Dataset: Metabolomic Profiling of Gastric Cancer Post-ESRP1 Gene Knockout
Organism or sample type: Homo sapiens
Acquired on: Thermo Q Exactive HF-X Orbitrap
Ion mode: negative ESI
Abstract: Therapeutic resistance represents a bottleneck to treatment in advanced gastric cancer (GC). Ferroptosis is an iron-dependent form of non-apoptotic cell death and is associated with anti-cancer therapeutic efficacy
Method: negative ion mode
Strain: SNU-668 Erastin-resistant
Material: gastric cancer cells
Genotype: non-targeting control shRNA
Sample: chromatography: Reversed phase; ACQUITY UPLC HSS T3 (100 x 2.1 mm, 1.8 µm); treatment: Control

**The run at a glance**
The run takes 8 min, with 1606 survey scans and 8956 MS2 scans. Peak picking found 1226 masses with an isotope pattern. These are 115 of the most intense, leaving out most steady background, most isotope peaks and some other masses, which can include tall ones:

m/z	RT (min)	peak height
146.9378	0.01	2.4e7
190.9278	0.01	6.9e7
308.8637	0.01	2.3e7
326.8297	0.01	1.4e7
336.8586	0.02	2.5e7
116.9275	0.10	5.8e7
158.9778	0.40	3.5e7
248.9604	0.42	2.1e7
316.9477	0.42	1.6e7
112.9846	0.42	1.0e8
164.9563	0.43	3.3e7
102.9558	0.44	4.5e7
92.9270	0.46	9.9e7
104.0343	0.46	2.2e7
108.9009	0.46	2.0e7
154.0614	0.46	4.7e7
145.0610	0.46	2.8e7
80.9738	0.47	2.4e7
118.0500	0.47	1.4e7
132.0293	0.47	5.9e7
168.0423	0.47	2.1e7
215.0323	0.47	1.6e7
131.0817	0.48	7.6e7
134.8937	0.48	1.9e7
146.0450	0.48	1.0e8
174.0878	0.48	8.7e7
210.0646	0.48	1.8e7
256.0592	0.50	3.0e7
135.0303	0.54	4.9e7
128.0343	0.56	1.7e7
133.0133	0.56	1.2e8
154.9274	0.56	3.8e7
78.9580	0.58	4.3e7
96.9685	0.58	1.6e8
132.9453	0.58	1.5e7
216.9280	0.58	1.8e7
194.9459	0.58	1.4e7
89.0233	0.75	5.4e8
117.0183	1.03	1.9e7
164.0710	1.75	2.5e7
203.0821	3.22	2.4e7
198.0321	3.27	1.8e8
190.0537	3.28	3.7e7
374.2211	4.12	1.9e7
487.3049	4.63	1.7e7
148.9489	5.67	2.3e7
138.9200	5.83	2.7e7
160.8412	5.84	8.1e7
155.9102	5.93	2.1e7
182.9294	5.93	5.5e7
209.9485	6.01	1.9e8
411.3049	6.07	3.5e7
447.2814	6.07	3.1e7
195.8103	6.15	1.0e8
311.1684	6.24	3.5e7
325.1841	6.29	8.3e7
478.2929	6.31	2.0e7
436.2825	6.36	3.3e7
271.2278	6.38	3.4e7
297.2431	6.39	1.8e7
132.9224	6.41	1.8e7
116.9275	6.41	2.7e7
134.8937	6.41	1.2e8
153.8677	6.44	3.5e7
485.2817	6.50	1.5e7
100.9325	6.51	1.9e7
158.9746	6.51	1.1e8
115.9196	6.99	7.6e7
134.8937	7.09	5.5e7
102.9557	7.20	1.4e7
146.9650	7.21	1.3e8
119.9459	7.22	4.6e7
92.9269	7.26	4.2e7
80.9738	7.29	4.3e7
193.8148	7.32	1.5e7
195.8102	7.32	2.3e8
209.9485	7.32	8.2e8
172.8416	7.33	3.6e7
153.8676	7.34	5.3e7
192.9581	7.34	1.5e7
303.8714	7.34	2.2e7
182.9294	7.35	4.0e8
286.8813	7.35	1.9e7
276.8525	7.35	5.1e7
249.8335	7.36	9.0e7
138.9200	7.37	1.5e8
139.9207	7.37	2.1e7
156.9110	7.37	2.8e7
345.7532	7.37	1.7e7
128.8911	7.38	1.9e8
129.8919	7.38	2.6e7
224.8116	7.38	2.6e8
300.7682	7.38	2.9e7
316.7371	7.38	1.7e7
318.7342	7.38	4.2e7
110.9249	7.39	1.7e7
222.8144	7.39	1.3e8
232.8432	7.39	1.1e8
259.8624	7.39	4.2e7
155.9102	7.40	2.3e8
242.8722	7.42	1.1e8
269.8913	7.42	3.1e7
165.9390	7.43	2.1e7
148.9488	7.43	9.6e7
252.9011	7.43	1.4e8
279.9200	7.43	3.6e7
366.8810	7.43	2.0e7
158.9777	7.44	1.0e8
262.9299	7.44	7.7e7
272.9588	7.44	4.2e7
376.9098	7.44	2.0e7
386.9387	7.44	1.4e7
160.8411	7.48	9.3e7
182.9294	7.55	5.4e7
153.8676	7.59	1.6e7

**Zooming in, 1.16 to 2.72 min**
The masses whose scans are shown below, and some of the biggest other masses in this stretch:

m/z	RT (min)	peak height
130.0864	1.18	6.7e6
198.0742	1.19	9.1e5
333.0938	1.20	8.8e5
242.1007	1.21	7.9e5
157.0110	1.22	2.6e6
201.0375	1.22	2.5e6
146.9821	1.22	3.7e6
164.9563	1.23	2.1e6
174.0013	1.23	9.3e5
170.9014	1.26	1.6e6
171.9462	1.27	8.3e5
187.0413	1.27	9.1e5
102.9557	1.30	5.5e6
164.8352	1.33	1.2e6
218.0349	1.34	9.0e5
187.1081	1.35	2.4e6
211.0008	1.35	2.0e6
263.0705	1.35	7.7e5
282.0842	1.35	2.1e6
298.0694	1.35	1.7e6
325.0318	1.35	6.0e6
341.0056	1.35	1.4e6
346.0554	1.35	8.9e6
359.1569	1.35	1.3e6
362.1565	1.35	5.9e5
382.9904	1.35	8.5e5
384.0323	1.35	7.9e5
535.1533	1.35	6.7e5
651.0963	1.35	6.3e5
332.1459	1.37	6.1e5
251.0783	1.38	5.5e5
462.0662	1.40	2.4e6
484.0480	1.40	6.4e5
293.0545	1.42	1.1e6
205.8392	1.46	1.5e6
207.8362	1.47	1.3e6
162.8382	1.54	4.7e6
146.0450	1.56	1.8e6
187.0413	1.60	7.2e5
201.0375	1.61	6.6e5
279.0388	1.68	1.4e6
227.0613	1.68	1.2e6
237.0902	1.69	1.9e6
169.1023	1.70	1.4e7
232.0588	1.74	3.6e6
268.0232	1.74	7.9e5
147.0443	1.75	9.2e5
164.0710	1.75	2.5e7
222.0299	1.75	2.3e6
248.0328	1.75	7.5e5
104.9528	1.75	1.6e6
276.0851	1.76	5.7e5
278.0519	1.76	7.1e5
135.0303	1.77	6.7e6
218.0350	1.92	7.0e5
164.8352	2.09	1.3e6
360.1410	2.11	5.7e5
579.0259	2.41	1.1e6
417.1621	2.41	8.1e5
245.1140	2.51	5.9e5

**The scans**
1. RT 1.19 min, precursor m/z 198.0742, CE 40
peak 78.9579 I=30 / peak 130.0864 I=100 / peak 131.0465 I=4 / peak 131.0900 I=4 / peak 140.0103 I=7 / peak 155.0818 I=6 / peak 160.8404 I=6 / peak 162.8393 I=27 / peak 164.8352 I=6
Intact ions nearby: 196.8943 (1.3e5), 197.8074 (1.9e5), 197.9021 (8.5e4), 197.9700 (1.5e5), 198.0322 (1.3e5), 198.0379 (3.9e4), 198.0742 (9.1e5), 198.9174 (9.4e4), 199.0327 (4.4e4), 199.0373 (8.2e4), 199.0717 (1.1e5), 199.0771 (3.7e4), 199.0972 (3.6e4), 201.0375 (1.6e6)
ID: Tentative composition C7H13NNaO4-. Another ion of the same compound would help confirm this.
Peak assignments: 130.0864 C6H12NO2- (loss of CHNaO2)

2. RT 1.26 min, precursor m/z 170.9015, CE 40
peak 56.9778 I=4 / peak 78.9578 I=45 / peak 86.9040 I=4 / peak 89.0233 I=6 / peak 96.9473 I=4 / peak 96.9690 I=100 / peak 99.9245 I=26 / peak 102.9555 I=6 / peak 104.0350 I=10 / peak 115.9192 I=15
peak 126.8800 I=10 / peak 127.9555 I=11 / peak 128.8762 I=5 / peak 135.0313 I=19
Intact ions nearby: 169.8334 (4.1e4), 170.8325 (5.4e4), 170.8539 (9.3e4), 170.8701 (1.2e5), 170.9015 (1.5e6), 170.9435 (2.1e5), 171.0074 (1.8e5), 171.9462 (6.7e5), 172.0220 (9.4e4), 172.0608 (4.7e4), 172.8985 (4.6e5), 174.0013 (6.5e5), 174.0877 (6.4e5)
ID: Likely inorganic or metal-containing ion.

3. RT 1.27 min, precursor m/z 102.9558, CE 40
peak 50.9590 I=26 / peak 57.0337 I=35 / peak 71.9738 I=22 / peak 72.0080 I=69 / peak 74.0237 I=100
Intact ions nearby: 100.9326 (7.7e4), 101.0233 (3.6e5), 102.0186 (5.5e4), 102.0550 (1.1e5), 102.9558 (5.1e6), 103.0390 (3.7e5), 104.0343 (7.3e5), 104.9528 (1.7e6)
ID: Not annotated.

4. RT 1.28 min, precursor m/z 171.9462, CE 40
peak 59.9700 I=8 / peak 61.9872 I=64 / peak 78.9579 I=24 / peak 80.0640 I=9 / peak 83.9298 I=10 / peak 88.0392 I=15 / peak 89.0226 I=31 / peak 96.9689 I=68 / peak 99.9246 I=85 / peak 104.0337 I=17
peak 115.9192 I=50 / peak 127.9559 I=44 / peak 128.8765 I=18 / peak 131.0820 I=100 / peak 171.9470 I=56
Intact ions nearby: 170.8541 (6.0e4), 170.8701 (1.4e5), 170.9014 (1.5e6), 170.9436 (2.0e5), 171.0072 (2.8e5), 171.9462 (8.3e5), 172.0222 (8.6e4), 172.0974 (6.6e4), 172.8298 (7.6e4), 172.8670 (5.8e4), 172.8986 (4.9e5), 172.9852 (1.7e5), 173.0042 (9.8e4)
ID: Likely inorganic or metal-containing ion.

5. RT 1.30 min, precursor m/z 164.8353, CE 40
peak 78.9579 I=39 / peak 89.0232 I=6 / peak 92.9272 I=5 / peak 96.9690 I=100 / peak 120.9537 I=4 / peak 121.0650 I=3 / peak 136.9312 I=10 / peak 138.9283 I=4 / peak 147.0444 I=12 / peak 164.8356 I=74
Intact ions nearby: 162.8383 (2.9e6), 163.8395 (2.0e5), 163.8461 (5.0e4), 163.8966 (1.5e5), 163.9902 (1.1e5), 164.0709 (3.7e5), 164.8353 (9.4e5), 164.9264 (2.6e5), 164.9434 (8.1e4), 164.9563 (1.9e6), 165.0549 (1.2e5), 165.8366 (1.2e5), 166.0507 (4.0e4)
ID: Likely inorganic or metal-containing ion. The spectrum may be mixed.

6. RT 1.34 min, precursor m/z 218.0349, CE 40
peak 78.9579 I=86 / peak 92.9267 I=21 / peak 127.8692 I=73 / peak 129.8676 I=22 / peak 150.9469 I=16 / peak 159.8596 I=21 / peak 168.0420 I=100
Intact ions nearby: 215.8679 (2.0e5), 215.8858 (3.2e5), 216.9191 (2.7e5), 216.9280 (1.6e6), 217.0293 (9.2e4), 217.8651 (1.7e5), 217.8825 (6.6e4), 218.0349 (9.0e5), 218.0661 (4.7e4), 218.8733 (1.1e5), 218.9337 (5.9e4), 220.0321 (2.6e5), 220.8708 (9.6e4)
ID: Likely inorganic or metal-containing ion.

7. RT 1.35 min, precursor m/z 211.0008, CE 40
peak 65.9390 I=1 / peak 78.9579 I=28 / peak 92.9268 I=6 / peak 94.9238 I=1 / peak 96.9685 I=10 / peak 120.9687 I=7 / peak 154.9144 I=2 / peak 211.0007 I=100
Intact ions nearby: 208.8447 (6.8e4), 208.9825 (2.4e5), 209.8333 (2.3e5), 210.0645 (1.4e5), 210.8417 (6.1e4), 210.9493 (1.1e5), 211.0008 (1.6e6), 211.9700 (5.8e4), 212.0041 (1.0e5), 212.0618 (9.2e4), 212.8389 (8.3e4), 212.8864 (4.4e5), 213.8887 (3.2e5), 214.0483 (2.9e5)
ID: Likely formula C5H9O7P ([M-H]-, ion C5H8O7P-).
Peak assignments: 211.0007 precursor; 120.9687 C2H2O4P- (loss of C3H6O3); 96.9685 H2O4P-; 78.9579 O3P-
Chance of each structure for C5H9O7P [M-H]-: O=P1(O)OC2OCC(O)C(O)C2O1: 0.27; O=P1(O)OC2OC(CO)C(O)C2O1: 0.18; other: 0.55

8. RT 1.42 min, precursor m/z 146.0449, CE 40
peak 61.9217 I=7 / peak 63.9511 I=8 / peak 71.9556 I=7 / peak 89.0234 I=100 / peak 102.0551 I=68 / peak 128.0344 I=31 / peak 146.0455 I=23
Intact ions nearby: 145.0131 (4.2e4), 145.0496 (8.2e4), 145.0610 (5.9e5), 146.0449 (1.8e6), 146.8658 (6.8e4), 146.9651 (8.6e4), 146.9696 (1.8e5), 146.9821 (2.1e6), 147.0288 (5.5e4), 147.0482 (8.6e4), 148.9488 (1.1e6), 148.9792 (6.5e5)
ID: Likely formula C5H9NO4 ([M-H]-, ion C5H8NO4-).
Peak assignments: 146.0455 precursor; 128.0344 C5H6NO3- (loss of H2O); 102.0551 C4H8NO2- (loss of CO2); 89.0234 C3H5O3- (loss of C2H3NO)
Chance of each structure for C5H9NO4 [M-H]-: glutamic acid, NC(CCC(=O)O)C(=O)O: 0.39; other: 0.61

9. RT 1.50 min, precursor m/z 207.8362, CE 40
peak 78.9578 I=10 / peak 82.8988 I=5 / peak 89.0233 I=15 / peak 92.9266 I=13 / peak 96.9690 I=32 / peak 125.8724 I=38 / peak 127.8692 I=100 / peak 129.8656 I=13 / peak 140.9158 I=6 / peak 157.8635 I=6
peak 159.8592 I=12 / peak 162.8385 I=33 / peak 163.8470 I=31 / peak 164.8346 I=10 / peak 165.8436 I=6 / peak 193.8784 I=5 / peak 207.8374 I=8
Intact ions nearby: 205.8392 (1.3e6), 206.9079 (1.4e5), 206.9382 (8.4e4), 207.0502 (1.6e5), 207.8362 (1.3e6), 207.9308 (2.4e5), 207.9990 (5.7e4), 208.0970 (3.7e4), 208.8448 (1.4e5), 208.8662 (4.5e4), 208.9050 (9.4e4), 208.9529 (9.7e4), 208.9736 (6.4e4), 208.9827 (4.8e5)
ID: Likely inorganic or metal-containing ion.

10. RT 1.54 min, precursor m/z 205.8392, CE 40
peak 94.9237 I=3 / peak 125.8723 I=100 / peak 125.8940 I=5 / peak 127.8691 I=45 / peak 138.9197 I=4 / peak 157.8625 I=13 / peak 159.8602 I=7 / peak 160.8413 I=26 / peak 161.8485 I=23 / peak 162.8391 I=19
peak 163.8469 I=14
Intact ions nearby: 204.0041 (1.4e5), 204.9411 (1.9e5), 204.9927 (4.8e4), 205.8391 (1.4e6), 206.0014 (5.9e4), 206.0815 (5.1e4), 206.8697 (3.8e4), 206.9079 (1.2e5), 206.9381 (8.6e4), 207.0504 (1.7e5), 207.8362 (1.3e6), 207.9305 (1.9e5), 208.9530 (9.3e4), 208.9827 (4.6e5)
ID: Likely inorganic or metal-containing ion.

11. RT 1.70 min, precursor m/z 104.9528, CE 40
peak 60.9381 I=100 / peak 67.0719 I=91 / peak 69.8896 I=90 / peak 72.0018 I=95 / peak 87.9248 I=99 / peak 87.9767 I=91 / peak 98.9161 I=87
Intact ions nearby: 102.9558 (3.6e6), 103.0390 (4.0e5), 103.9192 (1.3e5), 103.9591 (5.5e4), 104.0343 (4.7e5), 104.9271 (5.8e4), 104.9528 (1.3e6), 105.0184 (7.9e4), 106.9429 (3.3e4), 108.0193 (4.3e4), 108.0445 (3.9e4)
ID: Likely inorganic or metal-containing ion.

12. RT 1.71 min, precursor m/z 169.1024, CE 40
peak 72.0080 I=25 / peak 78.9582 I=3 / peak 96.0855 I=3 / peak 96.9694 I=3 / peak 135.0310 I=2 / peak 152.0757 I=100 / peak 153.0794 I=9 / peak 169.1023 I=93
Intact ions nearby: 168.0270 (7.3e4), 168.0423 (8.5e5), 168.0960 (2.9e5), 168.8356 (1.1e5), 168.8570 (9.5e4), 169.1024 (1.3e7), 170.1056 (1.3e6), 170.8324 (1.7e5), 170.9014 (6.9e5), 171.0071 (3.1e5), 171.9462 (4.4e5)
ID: Precursor loses NH3 to 152.0757.

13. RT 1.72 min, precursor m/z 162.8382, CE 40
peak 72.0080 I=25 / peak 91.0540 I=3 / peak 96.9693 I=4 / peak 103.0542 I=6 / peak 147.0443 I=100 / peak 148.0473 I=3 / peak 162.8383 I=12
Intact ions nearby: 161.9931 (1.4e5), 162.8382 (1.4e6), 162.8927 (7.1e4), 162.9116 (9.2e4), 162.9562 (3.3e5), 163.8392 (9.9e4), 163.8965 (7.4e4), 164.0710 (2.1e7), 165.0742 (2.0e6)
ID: No annotation.

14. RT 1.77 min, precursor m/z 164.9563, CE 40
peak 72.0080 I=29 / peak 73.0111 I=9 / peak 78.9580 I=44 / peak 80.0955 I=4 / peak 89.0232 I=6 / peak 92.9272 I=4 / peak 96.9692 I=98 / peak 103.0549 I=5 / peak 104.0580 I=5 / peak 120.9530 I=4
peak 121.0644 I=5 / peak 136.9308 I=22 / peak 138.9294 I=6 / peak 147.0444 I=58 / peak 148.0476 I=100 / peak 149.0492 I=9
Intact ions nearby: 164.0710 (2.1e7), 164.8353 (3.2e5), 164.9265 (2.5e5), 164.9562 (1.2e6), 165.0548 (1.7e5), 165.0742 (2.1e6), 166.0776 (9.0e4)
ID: Unknown. The spectrum may be mixed.

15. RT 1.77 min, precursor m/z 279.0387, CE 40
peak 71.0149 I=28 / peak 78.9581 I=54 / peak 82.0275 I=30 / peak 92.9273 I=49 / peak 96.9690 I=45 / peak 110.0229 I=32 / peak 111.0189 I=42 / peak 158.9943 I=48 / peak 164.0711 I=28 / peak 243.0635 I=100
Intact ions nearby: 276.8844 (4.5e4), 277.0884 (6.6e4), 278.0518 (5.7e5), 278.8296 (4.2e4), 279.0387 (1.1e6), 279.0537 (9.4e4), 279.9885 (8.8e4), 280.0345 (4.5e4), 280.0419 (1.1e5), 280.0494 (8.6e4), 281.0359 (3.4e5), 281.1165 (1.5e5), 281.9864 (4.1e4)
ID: Likely inorganic or metal-containing ion.

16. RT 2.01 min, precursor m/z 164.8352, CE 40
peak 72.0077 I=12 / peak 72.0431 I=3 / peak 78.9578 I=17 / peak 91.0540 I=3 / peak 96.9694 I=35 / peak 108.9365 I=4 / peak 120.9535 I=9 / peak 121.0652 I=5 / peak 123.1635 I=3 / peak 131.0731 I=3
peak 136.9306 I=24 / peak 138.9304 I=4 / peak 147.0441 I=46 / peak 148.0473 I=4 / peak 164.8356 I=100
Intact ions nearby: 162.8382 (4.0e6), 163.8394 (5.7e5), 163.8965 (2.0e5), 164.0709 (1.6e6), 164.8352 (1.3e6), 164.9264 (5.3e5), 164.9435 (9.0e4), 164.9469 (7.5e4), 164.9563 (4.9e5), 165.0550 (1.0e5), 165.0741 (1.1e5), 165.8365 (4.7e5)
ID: Likely inorganic or metal-containing ion. A better scan would help confirm this. The spectrum may be mixed.

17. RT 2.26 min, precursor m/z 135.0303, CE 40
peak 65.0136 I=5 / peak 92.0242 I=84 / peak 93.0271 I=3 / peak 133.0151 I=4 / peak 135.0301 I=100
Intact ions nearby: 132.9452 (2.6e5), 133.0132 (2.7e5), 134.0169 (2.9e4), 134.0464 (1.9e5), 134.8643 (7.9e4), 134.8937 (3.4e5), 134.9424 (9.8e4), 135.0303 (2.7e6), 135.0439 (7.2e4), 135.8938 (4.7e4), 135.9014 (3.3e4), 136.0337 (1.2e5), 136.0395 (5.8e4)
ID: The ion is C5H3N4O-.
Peak assignments: 135.0301 precursor; 92.0242 C4H2N3- (loss of HNCO); 65.0136 C3HN2- (loss of C2H2N2O)

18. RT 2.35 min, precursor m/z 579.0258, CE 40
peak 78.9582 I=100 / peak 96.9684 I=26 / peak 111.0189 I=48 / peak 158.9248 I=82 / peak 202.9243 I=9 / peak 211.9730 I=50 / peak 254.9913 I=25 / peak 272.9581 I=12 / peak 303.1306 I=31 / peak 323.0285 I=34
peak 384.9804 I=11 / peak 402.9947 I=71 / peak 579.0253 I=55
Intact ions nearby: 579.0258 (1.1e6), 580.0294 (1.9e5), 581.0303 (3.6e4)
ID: [M-H]- of Uridine 5'-diphosphoglucuronic acid (C15H22N2O18P2); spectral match. O=C(O)C1OC(OP(=O)(O)OP(=O)(O)OCC2OC(n3ccc(O)nc3=O)C(O)C2O)C(O)C(O)C1O Stereochemistry is not determined.
Peak assignments: 579.0253 precursor; 402.9947 C14H13O10P2-; 323.0285 C7H17O10P2-; 111.0189 C4H3N2O2-; 96.9684 H2O4P-; 78.9582 O3P-

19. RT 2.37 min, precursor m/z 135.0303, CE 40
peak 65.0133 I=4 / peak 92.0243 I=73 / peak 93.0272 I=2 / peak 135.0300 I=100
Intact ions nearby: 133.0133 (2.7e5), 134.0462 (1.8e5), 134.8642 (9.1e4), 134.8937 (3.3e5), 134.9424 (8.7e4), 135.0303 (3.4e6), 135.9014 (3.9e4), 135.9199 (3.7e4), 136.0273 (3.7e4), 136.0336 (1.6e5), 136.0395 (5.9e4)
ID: The ion is C5H3N4O-. Likely class: Imidazopyrimidines.
Peak assignments: 135.0300 precursor; 92.0243 C4H2N3- (loss of HNCO); 65.0133 C3HN2- (loss of C2H2N2O)

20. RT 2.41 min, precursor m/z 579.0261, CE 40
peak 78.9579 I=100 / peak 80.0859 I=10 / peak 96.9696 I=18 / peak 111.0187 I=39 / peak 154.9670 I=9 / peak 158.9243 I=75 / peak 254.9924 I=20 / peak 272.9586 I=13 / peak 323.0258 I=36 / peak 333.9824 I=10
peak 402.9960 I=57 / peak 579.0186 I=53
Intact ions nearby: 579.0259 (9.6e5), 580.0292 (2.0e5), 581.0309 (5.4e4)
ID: Level 2: Uridine 5'-diphosphoglucuronic acid | C15H22N2O18P2 | [M-H]- | O=C(O)C1OC(OP(=O)(O)OP(=O)(O)OCC2OC(n3ccc(O)nc3=O)C(O)C2O)C(O)C(O)C1O No standard was run, so an isomer is possible.
Peak assignments: 579.0186 precursor; 323.0258 C9H12N2O9P-; 111.0187 C4H3N2O2-; 96.9696 H2O4P-; 78.9579 O3P-

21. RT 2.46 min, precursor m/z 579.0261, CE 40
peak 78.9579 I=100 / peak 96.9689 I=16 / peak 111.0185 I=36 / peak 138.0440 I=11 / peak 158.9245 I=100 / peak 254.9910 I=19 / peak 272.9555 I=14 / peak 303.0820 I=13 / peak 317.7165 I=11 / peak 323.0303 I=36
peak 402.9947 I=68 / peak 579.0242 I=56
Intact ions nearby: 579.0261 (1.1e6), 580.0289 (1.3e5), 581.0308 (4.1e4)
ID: Putatively Uridine 5'-diphosphoglucuronic acid (C15H22N2O18P2, [M-H]-): O=C(O)C1OC(OP(=O)(O)OP(=O)(O)OCC2OC(n3ccc(O)nc3=O)C(O)C2O)C(O)C(O)C1O Isomers are not excluded.
Peak assignments: 579.0242 precursor; 402.9947 C14H13O10P2-; 323.0303 C14H12O7P-; 111.0185 C4H3N2O2-; 96.9689 H2O4P-; 78.9579 O3P-

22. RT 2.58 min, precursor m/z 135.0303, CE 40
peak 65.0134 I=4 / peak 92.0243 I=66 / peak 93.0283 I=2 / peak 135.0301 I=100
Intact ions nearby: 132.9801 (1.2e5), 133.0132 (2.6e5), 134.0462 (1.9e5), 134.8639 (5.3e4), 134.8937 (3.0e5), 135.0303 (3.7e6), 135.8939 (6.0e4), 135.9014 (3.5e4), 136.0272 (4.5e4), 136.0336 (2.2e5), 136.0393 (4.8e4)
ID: The ion is C5H3N4O-. Likely class: Imidazopyrimidines.
Peak assignments: 135.0301 precursor; 92.0243 C4H2N3- (loss of HNCO); 65.0134 C3HN2- (loss of C2H2N2O)

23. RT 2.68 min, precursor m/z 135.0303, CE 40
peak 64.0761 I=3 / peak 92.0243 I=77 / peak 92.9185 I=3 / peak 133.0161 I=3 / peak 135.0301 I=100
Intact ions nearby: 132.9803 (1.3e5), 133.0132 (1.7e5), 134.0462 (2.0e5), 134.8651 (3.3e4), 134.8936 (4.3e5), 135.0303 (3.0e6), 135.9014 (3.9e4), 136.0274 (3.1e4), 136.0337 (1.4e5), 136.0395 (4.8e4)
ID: The ion is C5H3N4O-.
Peak assignments: 135.0301 precursor; 92.0243 C4H2N3- (loss of HNCO)

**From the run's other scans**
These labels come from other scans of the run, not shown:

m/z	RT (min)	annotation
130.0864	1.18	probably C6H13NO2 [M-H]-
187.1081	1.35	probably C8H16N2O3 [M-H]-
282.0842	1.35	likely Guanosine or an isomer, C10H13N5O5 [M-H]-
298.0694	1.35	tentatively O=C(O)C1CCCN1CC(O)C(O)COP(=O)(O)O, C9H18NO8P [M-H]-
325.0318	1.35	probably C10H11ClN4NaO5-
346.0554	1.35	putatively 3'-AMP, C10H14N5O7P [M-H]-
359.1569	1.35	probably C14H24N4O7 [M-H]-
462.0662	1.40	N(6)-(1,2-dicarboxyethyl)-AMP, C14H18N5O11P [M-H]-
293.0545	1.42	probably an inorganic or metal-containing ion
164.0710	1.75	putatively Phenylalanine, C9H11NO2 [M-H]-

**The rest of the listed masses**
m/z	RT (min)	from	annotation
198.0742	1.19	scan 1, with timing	probably [M-H+HCOONa]- of the molecule that gives 130.0864 (C6H13NO2)
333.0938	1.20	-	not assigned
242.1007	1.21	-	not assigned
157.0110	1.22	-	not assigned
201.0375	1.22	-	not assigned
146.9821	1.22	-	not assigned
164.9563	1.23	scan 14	not assigned
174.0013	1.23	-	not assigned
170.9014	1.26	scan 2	probably an inorganic or metal-containing ion
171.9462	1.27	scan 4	probably an inorganic or metal-containing ion
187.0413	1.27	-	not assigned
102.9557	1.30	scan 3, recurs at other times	not assigned (perhaps background, or a peak's tail)
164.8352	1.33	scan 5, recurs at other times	probably an inorganic or metal-containing ion (perhaps background, or a peak's tail)
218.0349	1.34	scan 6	probably an inorganic or metal-containing ion
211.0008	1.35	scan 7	probably C5H9O7P [M-H]-
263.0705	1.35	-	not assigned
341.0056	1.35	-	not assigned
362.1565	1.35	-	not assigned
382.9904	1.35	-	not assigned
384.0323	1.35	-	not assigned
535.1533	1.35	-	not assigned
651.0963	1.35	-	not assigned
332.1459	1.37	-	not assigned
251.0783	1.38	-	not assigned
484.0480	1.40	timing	probably [M+Na-2H]- of the molecule that gives 462.0662 (N(6)-(1,2-dicarboxyethyl)-AMP)
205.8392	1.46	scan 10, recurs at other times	probably an inorganic or metal-containing ion (perhaps background, or a peak's tail)
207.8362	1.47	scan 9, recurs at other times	probably an inorganic or metal-containing ion (perhaps background, or a peak's tail)
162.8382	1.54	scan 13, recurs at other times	not assigned (perhaps background, or a peak's tail)
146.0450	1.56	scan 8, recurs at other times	probably C5H9NO4 [M-H]- (perhaps background, or a peak's tail)
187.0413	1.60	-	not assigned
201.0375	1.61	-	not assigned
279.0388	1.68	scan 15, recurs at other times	probably an inorganic or metal-containing ion (perhaps background, or a peak's tail)
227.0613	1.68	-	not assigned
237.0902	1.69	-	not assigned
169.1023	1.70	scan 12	not assigned
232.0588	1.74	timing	probably [M-H+HCOONa]- of the molecule that gives 164.0710 (putatively Phenylalanine)
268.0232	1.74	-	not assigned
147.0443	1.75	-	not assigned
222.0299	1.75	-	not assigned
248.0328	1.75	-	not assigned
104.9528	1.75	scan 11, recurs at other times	probably an inorganic or metal-containing ion (perhaps background, or a peak's tail)
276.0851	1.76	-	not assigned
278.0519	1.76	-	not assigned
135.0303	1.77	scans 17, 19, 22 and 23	C5H3N4O-
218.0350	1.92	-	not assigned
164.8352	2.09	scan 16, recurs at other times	probably an inorganic or metal-containing ion (perhaps background, or a peak's tail)
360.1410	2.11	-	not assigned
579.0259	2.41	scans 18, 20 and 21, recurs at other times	putatively Uridine 5'-diphosphoglucuronic acid or an isomer, C15H22N2O18P2 [M-H]- (perhaps background, or a peak's tail)
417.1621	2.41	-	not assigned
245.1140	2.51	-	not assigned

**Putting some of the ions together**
- At 1.18 min, 2 masses probably come from one molecule, C6H13NO2: 130.0864 [M-H]- and 198.0742 [M-H+HCOONa]-.
- At 1.40 min, 2 masses probably come from one molecule, N(6)-(1,2-dicarboxyethyl)-AMP (C14H18N5O11P): 462.0662 [M-H]- and 484.0480 [M+Na-2H]-.
- At 1.75 min, 2 masses probably come from one molecule, putatively Phenylalanine (C9H11NO2): 164.0710 [M-H]- and 232.0588 [M-H+HCOONa]-.